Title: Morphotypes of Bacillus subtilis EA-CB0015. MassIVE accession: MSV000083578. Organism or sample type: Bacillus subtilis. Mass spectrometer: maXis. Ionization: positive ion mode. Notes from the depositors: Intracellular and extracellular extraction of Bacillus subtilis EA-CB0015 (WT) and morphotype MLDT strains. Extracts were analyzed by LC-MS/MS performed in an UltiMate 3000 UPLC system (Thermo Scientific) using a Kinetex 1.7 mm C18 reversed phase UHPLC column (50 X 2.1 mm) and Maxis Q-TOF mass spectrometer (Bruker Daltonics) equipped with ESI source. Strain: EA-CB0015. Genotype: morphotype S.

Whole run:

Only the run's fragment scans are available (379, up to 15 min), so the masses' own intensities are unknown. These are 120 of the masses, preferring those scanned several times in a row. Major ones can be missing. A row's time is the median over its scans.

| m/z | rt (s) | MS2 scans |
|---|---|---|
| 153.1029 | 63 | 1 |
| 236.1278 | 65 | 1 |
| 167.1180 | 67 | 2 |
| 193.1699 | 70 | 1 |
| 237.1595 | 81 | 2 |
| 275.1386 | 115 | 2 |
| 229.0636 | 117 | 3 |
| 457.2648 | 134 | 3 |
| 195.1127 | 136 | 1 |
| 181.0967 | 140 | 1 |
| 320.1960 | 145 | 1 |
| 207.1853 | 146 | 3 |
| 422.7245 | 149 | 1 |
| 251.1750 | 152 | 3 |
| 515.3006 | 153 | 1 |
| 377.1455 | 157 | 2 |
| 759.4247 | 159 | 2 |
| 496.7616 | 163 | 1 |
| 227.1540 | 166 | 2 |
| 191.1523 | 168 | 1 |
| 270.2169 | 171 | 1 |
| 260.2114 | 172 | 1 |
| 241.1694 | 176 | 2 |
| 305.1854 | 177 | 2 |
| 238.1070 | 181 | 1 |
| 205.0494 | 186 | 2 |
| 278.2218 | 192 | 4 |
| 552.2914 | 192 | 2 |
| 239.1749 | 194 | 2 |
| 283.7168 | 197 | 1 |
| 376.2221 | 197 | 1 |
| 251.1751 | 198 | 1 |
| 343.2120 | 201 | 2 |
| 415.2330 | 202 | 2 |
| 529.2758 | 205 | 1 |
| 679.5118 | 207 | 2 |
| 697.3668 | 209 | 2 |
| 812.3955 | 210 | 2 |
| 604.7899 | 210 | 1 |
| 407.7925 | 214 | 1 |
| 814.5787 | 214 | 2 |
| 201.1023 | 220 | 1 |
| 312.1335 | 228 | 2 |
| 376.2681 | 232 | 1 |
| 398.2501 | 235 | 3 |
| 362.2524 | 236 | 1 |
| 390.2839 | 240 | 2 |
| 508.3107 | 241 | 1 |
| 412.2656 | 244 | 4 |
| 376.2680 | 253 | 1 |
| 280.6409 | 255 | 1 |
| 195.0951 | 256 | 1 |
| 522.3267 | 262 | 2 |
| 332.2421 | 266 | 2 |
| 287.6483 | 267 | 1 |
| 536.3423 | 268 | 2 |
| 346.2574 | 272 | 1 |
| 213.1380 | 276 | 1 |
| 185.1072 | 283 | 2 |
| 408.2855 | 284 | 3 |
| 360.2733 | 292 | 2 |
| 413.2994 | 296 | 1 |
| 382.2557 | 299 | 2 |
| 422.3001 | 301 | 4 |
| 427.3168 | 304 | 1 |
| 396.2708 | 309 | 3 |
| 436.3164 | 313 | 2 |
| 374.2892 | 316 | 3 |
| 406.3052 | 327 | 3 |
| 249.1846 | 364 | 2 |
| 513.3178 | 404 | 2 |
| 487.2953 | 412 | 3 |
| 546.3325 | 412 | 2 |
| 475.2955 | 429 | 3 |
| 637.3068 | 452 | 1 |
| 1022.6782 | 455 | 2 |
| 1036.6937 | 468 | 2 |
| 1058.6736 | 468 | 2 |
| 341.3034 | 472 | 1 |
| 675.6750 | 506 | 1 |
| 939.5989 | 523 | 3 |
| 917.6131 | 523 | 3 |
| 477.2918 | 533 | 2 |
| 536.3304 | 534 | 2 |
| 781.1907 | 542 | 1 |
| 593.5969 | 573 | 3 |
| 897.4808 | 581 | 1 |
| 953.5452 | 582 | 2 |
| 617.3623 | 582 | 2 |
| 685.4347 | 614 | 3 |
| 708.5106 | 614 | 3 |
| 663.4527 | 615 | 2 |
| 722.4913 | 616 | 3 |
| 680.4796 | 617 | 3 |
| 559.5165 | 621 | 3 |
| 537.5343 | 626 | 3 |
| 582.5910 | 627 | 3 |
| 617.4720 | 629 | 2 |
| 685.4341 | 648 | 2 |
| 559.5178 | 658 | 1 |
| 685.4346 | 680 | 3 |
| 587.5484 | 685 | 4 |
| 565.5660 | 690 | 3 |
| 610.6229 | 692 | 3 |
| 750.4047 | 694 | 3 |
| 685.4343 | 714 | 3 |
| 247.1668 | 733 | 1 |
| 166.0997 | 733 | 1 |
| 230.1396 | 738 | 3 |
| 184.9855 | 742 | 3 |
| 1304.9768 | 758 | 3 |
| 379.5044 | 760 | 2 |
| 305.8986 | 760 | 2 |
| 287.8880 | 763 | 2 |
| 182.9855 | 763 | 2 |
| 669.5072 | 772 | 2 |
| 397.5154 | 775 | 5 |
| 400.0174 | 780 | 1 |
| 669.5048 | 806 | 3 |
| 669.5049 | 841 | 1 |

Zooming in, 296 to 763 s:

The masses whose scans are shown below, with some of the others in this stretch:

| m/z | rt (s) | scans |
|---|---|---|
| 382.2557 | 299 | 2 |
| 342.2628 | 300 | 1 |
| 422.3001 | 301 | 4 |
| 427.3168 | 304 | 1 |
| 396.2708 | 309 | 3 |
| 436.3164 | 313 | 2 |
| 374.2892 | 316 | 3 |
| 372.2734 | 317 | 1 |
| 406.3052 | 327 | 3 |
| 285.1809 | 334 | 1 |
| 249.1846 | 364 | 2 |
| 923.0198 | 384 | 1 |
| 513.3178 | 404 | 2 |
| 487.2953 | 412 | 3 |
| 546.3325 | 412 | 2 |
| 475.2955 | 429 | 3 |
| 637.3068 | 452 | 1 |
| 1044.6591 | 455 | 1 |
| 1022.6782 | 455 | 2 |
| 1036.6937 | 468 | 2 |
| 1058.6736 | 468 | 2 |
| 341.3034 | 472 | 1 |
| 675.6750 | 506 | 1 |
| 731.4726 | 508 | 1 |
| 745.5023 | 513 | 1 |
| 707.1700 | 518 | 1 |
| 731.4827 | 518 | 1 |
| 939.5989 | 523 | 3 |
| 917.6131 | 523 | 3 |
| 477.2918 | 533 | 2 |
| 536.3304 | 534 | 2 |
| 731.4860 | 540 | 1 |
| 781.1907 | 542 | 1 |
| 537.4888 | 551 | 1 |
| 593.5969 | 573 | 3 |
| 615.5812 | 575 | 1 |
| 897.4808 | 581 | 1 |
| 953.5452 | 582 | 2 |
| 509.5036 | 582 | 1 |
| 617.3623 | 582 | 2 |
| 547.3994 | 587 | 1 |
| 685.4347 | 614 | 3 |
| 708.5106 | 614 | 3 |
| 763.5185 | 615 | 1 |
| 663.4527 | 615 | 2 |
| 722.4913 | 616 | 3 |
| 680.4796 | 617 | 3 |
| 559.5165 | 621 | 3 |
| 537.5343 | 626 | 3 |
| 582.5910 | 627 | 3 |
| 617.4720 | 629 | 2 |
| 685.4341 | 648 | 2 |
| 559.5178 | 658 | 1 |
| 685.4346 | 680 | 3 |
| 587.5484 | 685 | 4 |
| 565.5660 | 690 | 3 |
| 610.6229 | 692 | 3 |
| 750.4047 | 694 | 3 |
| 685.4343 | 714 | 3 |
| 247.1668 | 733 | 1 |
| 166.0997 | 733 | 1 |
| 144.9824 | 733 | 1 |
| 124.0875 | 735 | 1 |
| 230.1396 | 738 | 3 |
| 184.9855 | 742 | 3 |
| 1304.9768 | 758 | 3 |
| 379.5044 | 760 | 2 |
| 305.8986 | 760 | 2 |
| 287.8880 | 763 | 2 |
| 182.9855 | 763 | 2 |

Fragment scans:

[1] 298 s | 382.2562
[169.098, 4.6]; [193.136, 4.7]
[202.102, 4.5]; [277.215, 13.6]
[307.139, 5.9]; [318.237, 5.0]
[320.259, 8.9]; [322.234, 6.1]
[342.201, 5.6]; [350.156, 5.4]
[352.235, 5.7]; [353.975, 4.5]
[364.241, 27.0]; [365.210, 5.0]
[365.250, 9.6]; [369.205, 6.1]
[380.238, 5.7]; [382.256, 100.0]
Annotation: Ion formula probably C19H37NNaO5+. This scan alone may not settle the call.

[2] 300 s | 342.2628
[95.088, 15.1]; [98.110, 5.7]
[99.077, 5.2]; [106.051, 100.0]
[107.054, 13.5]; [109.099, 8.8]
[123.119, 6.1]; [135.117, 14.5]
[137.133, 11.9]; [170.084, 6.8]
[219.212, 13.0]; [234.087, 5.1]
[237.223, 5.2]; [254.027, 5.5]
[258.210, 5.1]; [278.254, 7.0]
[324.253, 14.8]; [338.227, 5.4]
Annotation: Ion formula C19H36NO4+; adduct and structure open. (p = 1.00).
Peak assignments: 324.253 C19H34NO3+ loss of H2O; 237.223 C16H29O+; 219.212 C16H27+; 137.133 C10H17+; 135.117 C10H15+; 106.051 C3H8NO3+

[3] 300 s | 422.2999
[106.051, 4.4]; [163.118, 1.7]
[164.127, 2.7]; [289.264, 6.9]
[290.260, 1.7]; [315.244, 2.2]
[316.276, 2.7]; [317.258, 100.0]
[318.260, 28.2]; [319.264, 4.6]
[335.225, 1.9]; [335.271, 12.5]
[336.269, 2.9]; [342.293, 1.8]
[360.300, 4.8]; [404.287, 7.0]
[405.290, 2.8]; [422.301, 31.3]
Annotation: Formula candidates: C23H40N3O4+ 0.69. Top candidate: [M+H]+ of C23H39N3O4. Under C23H40N3O4+: peaks explained: 360.300 C22H38N3O+, 335.271 C20H35N2O2+, 317.258 C20H33N2O+, 289.264 C19H33N2+, 106.051 C3H8NO3+.

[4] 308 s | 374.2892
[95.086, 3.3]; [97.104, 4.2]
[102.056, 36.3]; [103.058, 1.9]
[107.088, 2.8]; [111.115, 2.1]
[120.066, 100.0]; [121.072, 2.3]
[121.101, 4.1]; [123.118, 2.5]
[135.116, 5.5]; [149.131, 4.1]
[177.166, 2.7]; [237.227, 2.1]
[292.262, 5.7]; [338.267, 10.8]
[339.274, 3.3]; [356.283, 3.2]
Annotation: Likely formula C20H39NO5 ([M+H]+, ion C20H40NO5+). (p = 0.96). Class: Carboxylic acids and derivatives.
Peak assignments: 338.267 C20H36NO3+ loss of 2 H2O; 292.262 C19H34NO+; 135.116 C10H15+; 121.101 C9H13+; 120.066 C4H10NO3+; 102.056 C4H8NO2+

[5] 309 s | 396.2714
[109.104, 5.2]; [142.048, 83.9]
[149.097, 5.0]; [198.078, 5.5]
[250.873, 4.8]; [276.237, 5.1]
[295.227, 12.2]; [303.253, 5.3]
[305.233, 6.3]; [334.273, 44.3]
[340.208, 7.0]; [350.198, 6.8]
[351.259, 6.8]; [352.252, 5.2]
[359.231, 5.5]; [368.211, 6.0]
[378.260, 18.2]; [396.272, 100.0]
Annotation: Likely formula C20H39NO5 ([M+Na]+, ion C20H39NNaO5+). (p = 0.72).
Peak assignments: 396.272 C20H39NNaO5+ (precursor); 378.260 C20H37NNaO4+ loss of H2O; 340.208 C16H31NNaO5+ loss of C4H8; 334.273 C19H37NNaO2+ loss of CH2O3; 305.233 C16H33O5+ loss of C4H6NNa; 303.253 C17H35O4+ loss of C3H4NNaO; 149.097 C10H13O+; 142.048 C4H9NNaO3+

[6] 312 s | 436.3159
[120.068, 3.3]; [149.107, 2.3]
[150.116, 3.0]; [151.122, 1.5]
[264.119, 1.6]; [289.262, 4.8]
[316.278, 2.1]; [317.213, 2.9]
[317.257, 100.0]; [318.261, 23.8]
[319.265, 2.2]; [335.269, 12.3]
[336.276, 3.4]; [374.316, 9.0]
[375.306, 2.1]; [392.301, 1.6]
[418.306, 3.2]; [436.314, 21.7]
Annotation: Formula candidates: C24H42N3O4+ 0.78. Top candidate: [M+H]+ of C24H41N3O4. Under C24H42N3O4+: fragments: 374.316 C23H40N3O+, 335.269 C20H35N2O2+.

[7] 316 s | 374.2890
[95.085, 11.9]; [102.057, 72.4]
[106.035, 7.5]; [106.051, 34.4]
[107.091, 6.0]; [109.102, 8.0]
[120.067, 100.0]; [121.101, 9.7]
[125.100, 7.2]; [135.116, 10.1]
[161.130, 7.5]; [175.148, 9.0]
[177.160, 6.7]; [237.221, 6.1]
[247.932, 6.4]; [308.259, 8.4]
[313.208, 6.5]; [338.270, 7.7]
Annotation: Likely formula C20H39NO5 ([M+H]+, ion C20H40NO5+). (p = 0.99).
Peak assignments: 338.270 C20H36NO3+ loss of 2 H2O; 308.259 C19H34NO2+; 237.221 C16H29O+; 175.148 C13H19+; 135.116 C10H15+; 121.101 C9H13+; 120.067 C4H10NO3+; 109.102 C8H13+; 106.051 C3H8NO3+; 95.085 C7H11+

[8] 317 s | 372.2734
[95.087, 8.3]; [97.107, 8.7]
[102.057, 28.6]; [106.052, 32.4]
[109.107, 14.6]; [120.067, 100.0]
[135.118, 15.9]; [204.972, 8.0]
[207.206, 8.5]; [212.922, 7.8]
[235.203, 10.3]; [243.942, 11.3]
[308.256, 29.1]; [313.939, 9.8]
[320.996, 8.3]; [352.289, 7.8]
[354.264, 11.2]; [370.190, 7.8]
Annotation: Likely formula C20H37NO5 ([M+H]+, ion C20H38NO5+). (p = 0.81).
Possible structures for C20H37NO5 [M+H]+ (probability): CCCCCCCCC(=O)CCCCCCC(=O)NC(C(=O)O)C(C)O (in silico) 0.11; other 0.89
Peak assignments: 354.264 C20H36NO4+ loss of H2O; 135.118 C10H15+; 120.067 C4H10NO3+; 102.057 C4H8NO2+; 95.087 C7H11+

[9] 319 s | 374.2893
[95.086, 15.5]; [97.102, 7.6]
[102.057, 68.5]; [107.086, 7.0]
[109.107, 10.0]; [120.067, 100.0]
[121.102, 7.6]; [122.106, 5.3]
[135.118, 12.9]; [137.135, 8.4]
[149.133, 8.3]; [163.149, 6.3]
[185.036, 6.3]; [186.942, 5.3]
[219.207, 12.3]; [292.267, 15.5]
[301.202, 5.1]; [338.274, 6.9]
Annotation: Likely formula C20H39NO5 ([M+H]+, ion C20H40NO5+). (p = 0.94).
Peak assignments: 301.202 C16H29O5+ loss of C4H11N; 292.267 C19H34NO+; 163.149 C12H19+; 149.133 C11H17+; 135.118 C10H15+; 121.102 C9H13+; 120.067 C4H10NO3+; 107.086 C8H11+; 102.057 C4H8NO2+; 97.102 C7H13+; 95.086 C7H11+

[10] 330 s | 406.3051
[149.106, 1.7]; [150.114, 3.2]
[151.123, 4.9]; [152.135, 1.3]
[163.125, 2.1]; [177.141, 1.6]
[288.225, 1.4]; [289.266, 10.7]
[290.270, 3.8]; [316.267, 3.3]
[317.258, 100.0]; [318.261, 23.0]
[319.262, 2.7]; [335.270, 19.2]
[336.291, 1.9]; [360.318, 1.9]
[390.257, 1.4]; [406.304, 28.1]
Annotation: Formula candidates: C23H40N3O3+ 0.43.

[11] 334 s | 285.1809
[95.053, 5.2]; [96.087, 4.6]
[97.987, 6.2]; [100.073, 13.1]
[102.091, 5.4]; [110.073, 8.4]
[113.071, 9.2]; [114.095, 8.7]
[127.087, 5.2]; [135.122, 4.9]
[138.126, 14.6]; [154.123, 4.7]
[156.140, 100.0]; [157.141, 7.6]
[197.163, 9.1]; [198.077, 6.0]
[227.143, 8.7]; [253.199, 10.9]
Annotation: Formula candidates: C14H25N2O4+ 0.10. Precursor loses C5H7NO3 to 156.140.

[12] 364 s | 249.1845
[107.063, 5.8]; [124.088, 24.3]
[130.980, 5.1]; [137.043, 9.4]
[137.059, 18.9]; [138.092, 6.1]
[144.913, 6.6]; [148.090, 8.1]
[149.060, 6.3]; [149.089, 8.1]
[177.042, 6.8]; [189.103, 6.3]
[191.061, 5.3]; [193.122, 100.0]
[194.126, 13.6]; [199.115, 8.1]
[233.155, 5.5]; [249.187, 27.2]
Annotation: Ion formula probably C16H25O2+. (p = 0.67).
Possible structures for C16H24O2 [M+H]+ (probability): 3',5'-Bis(tert-butyl)-4'-hydroxyacetophenone, CC(=O)c1cc(C(C)(C)C)c(O)c(C(C)(C)C)c1 0.17; other 0.83
Peak assignments: 249.187 C16H25O2+ (precursor); 233.155 C15H21O2+ loss of CH4; 193.122 C12H17O2+ loss of C4H8; 149.060 C9H9O2+; 137.059 C8H9O2+

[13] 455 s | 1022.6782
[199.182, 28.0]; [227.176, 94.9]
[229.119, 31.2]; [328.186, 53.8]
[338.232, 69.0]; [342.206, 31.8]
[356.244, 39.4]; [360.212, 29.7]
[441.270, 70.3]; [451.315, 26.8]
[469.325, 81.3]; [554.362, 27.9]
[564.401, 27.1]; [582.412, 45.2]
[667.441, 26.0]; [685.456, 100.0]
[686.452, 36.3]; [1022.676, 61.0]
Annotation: Surfactin B, CC(C)CCCCCCCCC1CC(=O)NC(CCC(=O)O)C(=O)NC(CC(C)C)C(=O)NC(CC(C)C)C(=O)NC(C(C)C)C(=O)NC(CC(=O)O)C(=O)NC(CC(C)C)C(=O)NC(CC(C)C)C(=O)O1 or a close isomer (C52H91N7O13, [M+H]+). (p = 0.93).
Possible structures for C52H91N7O13 [M+H]+ (probability): Surfactin B, CC(C)CCCCCCCCC1CC(=O)NC(CCC(=O)O)C(=O)NC(CC(C)C)C(=O)NC(CC(C)C)C(=O)NC(C(C)C)C(=O)NC(CC(=O)O)C(=O)NC(CC(C)C)C(=O)NC(CC(C)C)C(=O)O1 0.20; CCC(C)C1NC(=O)C(CC(C)C)NC(=O)C(CC(=O)O)NC(=O)C(C(C)C)NC(=O)C(CC(C)C)NC(=O)C(CC(C)C)NC(=O)C(CCC(=O)O)NC(=O)CC(CCCCCCCCC(C)C)OC1=O 0.14; Surfactin, CCCCCCCCCCCC1CC(=O)NC(CCC(=O)O)C(=O)NC(CC(C)C)C(=O)NC(CC(C)C)C(=O)NC(C(C)C)C(=O)NC(CC(=O)O)C(=O)NC(CC(C)C)C(=O)NC(CC(C)C)C(=O)O1 0.06; COC(=O)CC1NC(=O)C(C(C)C)NC(=O)C(CC(C)C)NC(=O)C(CC(C)C)NC(=O)C(CCC(=O)O)NC(=O)CC(CCCCCCCCC(C)C)OC(=O)C(C(C)C)NC(=O)C(CC(C)C)NC1=O 0.04; CCC(C)CCCCCCCC1CC(=O)NC(CCC(=O)O)C(=O)NC(CC(C)C)C(=O)NC(CC(C)C)C(=O)NC(C(C)C)C(=O)NC(CC(=O)O)C(=O)NC(CC(C)C)C(=O)NC(CC(C)C)C(=O)O1 0.03; other 0.53
Peak assignments: 1022.676 C52H92N7O13+ (precursor); 227.176 C12H23N2O2+; 199.182 C11H23N2O+

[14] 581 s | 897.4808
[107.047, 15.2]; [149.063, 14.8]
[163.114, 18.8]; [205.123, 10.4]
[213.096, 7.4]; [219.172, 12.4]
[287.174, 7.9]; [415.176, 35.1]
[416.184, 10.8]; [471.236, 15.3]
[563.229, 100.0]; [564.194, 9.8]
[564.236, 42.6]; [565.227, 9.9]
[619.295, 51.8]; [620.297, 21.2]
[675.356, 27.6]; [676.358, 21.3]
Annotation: Ion formula probably C53H69O12+. (p = 0.57).
Possible structures for C53H68O12 [M+H]+ (probability): CC(C)(C)c1cc(CCC(=O)OCC(COC(=O)CCc2ccc(O)cc2)(COC(=O)CCc2ccc(O)cc2)COC(=O)CCc2cc(C(C)(C)C)c(O)c(C(C)(C)C)c2)ccc1O (in silico) 0.14; other 0.86
Peak assignments: 675.356 C40H51O9+; 619.295 C36H43O9+; 563.229 C32H35O9+; 415.176 C23H27O7+; 213.096 C7H17O7+; 205.123 C13H17O2+

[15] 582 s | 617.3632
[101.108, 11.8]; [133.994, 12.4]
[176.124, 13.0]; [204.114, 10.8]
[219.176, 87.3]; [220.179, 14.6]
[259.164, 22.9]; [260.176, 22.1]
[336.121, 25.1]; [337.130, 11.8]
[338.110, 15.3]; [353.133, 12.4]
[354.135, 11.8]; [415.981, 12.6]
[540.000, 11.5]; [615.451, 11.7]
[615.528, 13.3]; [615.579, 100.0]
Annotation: Fragments with one fitting formula: 101.108 C5H13N2+.

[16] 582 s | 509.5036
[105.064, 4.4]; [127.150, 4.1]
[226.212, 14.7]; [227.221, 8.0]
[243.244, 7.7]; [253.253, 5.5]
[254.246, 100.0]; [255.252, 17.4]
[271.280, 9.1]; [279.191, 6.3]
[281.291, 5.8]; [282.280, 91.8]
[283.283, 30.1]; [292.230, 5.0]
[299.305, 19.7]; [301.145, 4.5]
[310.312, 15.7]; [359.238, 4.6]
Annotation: Ion formula probably C32H65N2O2+. This scan alone may not settle the call.

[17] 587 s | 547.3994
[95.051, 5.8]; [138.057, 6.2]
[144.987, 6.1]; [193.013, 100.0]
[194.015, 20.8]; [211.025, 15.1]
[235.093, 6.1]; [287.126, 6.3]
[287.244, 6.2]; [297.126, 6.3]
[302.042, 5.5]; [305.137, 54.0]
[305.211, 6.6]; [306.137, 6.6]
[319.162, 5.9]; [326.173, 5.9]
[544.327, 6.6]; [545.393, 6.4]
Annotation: Likely formula C33H54O6 ([M+H]+, ion C33H55O6+). (p = 0.92). Class: Benzene and substituted derivatives.
Peak assignments: 305.211 C19H29O3+; 305.137 C17H21O5+; 287.126 C17H19O4+; 211.025 C9H7O6+; 193.013 C9H5O5+

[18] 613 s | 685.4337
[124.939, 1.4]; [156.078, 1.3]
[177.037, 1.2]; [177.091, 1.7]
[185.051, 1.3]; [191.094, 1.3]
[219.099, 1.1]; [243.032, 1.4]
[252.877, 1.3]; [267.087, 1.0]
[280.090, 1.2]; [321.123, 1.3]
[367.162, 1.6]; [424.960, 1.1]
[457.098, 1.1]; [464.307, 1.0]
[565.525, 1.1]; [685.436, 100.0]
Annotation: Ion formula C42H63NaO4P+; adduct and structure open. Another ion of the same compound would help confirm this.

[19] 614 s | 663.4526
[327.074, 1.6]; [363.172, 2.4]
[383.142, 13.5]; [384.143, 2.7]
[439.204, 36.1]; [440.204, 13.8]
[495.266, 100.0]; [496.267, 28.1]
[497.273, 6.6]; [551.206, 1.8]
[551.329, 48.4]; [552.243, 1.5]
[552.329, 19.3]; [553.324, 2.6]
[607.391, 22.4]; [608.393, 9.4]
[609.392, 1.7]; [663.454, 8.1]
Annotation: Putatively Tris(2,4-di-tert-butylphenyl)phosphate (C42H63O4P, [M+H]+): CC(C)(C)c1ccc(OP(=O)(Oc2ccc(C(C)(C)C)cc2C(C)(C)C)Oc2ccc(C(C)(C)C)cc2C(C)(C)C)c(C(C)(C)C)c1.
Peak assignments: 663.454 C42H64O4P+ (precursor); 607.391 C38H56O4P+ loss of C4H8; 551.329 C34H48O4P+; 495.266 C30H40O4P+; 439.204 C26H32O4P+; 383.142 C22H24O4P+

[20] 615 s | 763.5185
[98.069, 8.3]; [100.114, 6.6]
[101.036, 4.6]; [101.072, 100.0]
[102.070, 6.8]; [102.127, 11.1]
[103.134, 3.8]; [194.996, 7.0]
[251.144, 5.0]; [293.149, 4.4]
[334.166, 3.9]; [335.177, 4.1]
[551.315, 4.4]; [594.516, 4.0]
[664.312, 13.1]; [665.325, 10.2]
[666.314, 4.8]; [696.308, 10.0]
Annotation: Fragments with one fitting formula: 102.127 C6H16N+, 101.072 C4H9N2O+.

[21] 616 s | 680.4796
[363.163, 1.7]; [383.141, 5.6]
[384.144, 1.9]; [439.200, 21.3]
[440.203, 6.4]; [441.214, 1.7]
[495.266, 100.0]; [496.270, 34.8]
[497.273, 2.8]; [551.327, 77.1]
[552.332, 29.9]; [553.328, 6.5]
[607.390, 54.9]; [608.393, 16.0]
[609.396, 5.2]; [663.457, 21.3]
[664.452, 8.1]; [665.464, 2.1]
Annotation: Appears at about the same time as scan 19, and the two masses fit one molecule, C42H63O4P, as [M+H]+ there and [M+NH4]+ here. [M+NH4]+ of C42H63O4P, probably Tris(2,4-di-tert-butylphenyl)phosphate, CC(C)(C)c1ccc(OP(=O)(Oc2ccc(C(C)(C)C)cc2C(C)(C)C)Oc2ccc(C(C)(C)C)cc2C(C)(C)C)c(C(C)(C)C)c1. (p = 0.80). Class: Organic phosphoric acids and derivatives.
Possible structures for C42H63O4P [M+NH4]+ (probability): Tris(2,4-di-tert-butylphenyl)phosphate, CC(C)(C)c1ccc(OP(=O)(Oc2ccc(C(C)(C)C)cc2C(C)(C)C)Oc2ccc(C(C)(C)C)cc2C(C)(C)C)c(C(C)(C)C)c1 0.80; other 0.20
Peak assignments: 664.452 C41H63NO4P+ loss of CH4; 663.457 C42H64O4P+ loss of NH3; 607.390 C38H56O4P+ loss of C4H11N; 551.327 C34H48O4P+; 495.266 C30H40O4P+; 383.141 C22H24O4P+

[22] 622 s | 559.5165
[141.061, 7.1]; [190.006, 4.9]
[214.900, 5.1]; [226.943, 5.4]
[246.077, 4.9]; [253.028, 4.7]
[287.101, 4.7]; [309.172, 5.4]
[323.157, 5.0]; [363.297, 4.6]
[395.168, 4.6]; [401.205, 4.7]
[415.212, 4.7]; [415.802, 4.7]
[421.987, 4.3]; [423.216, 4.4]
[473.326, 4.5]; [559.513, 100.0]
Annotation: Ion formula C34H68N2NaO2+; adduct and structure open. Another ion of the same compound would help confirm this.

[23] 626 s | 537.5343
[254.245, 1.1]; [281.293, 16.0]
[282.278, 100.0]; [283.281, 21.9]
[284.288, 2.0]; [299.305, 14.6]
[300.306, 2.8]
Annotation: [M+H]+ of C34H68N2O2; a weak lead is N-[2-(hexadecanoylamino)ethyl]hexadecanamide, CCCCCCCCCCCCCCCC(=O)NCCNC(=O)CCCCCCCCCCCCCCC or something close to it. (p = 0.68).
Peak assignments: 299.305 C18H39N2O+; 282.278 C18H36NO+

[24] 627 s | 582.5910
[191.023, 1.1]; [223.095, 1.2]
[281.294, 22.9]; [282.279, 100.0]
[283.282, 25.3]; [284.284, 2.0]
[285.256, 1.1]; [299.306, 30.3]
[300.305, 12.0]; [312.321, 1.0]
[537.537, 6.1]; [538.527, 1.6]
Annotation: Likely formula C36H72N2O2 ([M+NH4]+, ion C36H76N3O2+). (p = 0.70).
Possible structures for C36H72N2O2 [M+NH4]+ (probability): N-[2-(hexadecanoylamino)ethyl]octadecanamide, CCCCCCCCCCCCCCCCCC(=O)NCCNC(=O)CCCCCCCCCCCCCCC 0.48; other 0.52
Peak assignments: 537.537 C34H69N2O2+ loss of C2H7N; 299.306 C18H39N2O+; 282.279 C18H36NO+; 281.294 C18H37N2+

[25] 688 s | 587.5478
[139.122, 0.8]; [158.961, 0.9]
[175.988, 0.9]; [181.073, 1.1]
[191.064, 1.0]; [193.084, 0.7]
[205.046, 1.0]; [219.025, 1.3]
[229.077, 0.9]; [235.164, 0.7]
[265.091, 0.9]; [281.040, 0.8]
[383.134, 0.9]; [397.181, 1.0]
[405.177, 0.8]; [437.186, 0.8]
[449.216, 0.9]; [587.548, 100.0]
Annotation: Ion formula C36H72N2NaO2+; adduct and structure open. Another ion of the same compound would help confirm this.

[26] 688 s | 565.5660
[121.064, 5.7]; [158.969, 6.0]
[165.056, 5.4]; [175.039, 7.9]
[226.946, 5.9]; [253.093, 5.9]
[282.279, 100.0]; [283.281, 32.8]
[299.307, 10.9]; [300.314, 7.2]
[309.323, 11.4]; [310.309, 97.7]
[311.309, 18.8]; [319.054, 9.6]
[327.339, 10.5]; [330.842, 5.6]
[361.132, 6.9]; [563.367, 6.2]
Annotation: Ion formula probably C36H73N2O2+. (p = 0.57).
Possible structures for C36H72N2O2 [M+H]+ (probability): N-[2-(hexadecanoylamino)ethyl]octadecanamide, CCCCCCCCCCCCCCCCCC(=O)NCCNC(=O)CCCCCCCCCCCCCCC 0.21; N-[4-(hexadecanoylamino)butyl]hexadecanamide, CCCCCCCCCCCCCCCC(=O)NCCCCNC(=O)CCCCCCCCCCCCCCC 0.08; other 0.71
Peak assignments: 327.339 C20H43N2O+; 311.309 C19H39N2O+; 310.309 C20H40NO+; 299.307 C18H39N2O+; 282.279 C18H36NO+; 121.064 C8H9O+

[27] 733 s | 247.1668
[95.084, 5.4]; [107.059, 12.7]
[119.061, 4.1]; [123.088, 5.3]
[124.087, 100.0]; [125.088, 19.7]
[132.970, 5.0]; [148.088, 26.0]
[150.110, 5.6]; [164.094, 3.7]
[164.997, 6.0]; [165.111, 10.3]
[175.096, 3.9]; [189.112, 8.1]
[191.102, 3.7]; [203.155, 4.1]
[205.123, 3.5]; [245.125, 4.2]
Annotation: Ion formula probably C12H19N6+. This scan alone may not settle the call. (p = 0.86).
Peak assignments: 148.088 C8H10N3+ loss of C4H9N3; 124.087 C6H10N3+; 119.061 C7H7N2+; 107.059 C6H7N2+

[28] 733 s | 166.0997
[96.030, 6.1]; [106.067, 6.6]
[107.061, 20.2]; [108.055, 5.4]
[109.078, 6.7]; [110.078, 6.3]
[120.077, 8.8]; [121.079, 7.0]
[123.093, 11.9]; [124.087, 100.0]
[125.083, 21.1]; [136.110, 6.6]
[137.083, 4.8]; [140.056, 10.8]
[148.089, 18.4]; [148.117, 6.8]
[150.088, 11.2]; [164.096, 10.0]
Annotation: Precursor loses H2O to 148.089. Fragments with one fitting formula: 123.093 C7H11N2+, 109.078 C6H9N2+.

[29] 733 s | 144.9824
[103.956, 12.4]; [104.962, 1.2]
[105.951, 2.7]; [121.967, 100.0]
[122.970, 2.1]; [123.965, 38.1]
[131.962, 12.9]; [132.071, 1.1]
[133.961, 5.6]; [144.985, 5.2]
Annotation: Likely inorganic or metal-containing ion. (p = 0.80)

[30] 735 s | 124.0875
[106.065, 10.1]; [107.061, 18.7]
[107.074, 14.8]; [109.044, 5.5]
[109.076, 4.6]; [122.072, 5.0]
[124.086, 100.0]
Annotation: Ion formula probably C6H10N3+.

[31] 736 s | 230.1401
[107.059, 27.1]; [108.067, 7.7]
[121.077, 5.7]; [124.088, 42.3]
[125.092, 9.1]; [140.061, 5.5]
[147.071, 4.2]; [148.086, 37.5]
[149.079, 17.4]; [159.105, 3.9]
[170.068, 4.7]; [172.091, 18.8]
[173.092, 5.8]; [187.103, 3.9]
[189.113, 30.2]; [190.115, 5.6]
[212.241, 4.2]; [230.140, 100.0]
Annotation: Ion formula C12H16N5+; adduct and structure open. (p = 0.98). Class: Diazines. This scan alone may not settle the call.
Peak assignments: 230.140 C12H16N5+ (precursor); 189.113 C10H13N4+ loss of C2H3N; 124.088 C6H10N3+; 121.077 C7H9N2+; 107.059 C6H7N2+

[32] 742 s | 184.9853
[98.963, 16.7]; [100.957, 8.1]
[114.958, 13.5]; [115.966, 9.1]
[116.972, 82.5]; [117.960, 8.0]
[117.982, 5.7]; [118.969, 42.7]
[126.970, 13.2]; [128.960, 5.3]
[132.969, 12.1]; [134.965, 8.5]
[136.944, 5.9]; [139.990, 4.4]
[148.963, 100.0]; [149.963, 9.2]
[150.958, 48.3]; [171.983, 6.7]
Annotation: Likely inorganic or metal-containing ion. (p = 0.80)

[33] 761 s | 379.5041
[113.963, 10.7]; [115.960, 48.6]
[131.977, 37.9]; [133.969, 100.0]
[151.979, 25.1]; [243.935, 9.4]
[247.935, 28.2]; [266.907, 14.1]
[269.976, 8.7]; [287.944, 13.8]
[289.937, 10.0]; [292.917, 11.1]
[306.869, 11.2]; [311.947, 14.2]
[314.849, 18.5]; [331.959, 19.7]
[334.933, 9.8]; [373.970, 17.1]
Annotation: Likely inorganic or metal-containing ion. (p = 0.80)

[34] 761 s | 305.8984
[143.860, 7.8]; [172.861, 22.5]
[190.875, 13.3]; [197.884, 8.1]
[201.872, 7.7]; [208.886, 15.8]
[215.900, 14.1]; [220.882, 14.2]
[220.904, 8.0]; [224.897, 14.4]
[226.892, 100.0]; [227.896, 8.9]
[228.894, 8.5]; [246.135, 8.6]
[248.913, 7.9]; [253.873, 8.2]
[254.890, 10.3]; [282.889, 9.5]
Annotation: Likely inorganic or metal-containing ion. This scan alone may not settle the call. (p = 0.78)

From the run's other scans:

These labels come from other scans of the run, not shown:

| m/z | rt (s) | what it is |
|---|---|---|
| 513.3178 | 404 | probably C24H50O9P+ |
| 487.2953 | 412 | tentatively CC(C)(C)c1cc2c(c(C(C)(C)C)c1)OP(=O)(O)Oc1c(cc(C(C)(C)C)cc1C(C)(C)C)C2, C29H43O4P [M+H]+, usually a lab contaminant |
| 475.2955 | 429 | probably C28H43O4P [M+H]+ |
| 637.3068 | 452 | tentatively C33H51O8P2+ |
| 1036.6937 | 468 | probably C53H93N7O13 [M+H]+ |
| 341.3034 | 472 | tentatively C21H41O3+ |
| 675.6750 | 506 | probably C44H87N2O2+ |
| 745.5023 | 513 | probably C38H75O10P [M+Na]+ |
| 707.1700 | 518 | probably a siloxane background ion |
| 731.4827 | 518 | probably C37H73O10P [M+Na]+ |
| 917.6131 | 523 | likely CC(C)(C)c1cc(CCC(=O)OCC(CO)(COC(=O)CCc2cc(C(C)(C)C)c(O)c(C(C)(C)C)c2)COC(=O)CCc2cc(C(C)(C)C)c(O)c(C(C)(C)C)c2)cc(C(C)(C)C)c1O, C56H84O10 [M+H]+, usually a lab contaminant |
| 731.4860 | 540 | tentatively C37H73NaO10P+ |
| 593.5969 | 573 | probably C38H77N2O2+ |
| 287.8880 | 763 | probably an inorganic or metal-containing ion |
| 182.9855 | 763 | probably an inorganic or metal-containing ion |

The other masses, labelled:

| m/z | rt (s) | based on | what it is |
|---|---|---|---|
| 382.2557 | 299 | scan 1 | tentatively C19H37NNaO5+ |
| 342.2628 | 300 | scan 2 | C19H36NO4+ |
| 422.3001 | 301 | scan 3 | unassigned |
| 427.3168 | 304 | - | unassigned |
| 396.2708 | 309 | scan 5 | probably C20H39NO5 [M+Na]+ |
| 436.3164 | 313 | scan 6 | unassigned |
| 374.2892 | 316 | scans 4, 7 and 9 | probably C20H39NO5 [M+H]+ |
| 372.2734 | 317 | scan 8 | probably C20H37NO5 [M+H]+ |
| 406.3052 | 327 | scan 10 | unassigned |
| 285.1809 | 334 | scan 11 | unassigned |
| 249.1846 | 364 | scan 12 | tentatively C16H25O2+ |
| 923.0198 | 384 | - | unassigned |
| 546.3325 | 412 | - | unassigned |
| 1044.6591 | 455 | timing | probably [M+Na]+ of the molecule that gives 1022.6782 (Surfactin B or an isomer) |
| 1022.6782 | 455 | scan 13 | Surfactin B or an isomer, C52H91N7O13 [M+H]+ |
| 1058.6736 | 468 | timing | probably [M+Na]+ of the molecule that gives 1036.6937 (C53H93N7O13) |
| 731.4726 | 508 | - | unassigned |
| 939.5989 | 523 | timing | probably [M+Na]+ of the molecule that gives 917.6131 (C56H84O10), usually a lab contaminant |
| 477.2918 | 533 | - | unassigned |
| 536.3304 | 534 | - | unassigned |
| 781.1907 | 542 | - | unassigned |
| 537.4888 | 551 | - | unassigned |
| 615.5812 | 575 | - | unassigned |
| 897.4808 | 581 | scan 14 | tentatively C53H69O12+ |
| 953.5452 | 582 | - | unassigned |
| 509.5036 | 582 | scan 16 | tentatively C32H65N2O2+ |
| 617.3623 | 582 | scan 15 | unassigned |
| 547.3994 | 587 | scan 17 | probably C33H54O6 [M+H]+ |
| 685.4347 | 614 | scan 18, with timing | probably [M+Na]+ of the molecule that gives 663.4527 (putatively Tris(2,4-di-tert-butylphenyl)phosphate), usually a lab contaminant |
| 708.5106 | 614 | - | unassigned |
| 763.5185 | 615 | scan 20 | unassigned |
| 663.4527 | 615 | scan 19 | putatively Tris(2,4-di-tert-butylphenyl)phosphate, C42H63O4P [M+H]+, usually a lab contaminant |
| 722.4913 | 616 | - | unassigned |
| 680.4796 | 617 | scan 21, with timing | probably [M+NH4]+ of the molecule that gives 663.4527 (putatively Tris(2,4-di-tert-butylphenyl)phosphate), usually a lab contaminant |
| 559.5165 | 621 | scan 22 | probably C34H68N2NaO2+ |
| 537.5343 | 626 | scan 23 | tentatively N-[2-(hexadecanoylamino)ethyl]hexadecanamide or an isomer, C34H68N2O2 [M+H]+, usually a lab contaminant |
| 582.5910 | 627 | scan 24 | probably C36H72N2O2 [M+NH4]+ |
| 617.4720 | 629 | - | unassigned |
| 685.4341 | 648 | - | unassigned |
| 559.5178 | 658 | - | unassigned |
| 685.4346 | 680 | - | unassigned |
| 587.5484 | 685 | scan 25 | probably C36H72N2NaO2+ |
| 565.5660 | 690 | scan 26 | tentatively C36H73N2O2+ |
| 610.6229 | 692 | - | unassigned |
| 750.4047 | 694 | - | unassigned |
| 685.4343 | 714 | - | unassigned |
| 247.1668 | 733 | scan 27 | tentatively C12H19N6+ |
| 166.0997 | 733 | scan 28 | unassigned |
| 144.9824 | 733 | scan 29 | probably an inorganic or metal-containing ion |
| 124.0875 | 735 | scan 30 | tentatively C6H10N3+ |
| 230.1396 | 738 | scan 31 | probably C12H16N5+ |
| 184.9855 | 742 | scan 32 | probably an inorganic or metal-containing ion |
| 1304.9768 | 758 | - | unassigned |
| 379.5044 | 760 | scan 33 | probably an inorganic or metal-containing ion |
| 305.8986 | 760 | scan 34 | probably an inorganic or metal-containing ion |

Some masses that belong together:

- At 455 s, 2 masses probably come from one molecule, Surfactin B or an isomer (C52H91N7O13): 1022.6782 [M+H]+ and 1044.6591 [M+Na]+.
- At 468 s, 2 masses probably come from one molecule, C53H93N7O13: 1036.6937 [M+H]+ and 1058.6736 [M+Na]+.
- At 523 s, 2 masses probably come from one molecule, likely CC(C)(C)c1cc(CCC(=O)OCC(CO)(COC(=O)CCc2cc(C(C)(C)C)c(O)c(C(C)(C)C)c2)COC(=O)CCc2cc(C(C)(C)C)c(O)c(C(C)(C)C)c2)cc(C(C)(C)C)c1O (C56H84O10), usually a lab contaminant: 917.6131 [M+H]+ and 939.5989 [M+Na]+.
- At 615 s, 3 masses probably come from one molecule, putatively Tris(2,4-di-tert-butylphenyl)phosphate (C42H63O4P), usually a lab contaminant: 663.4527 [M+H]+, 685.4347 [M+Na]+ and 680.4796 [M+NH4]+.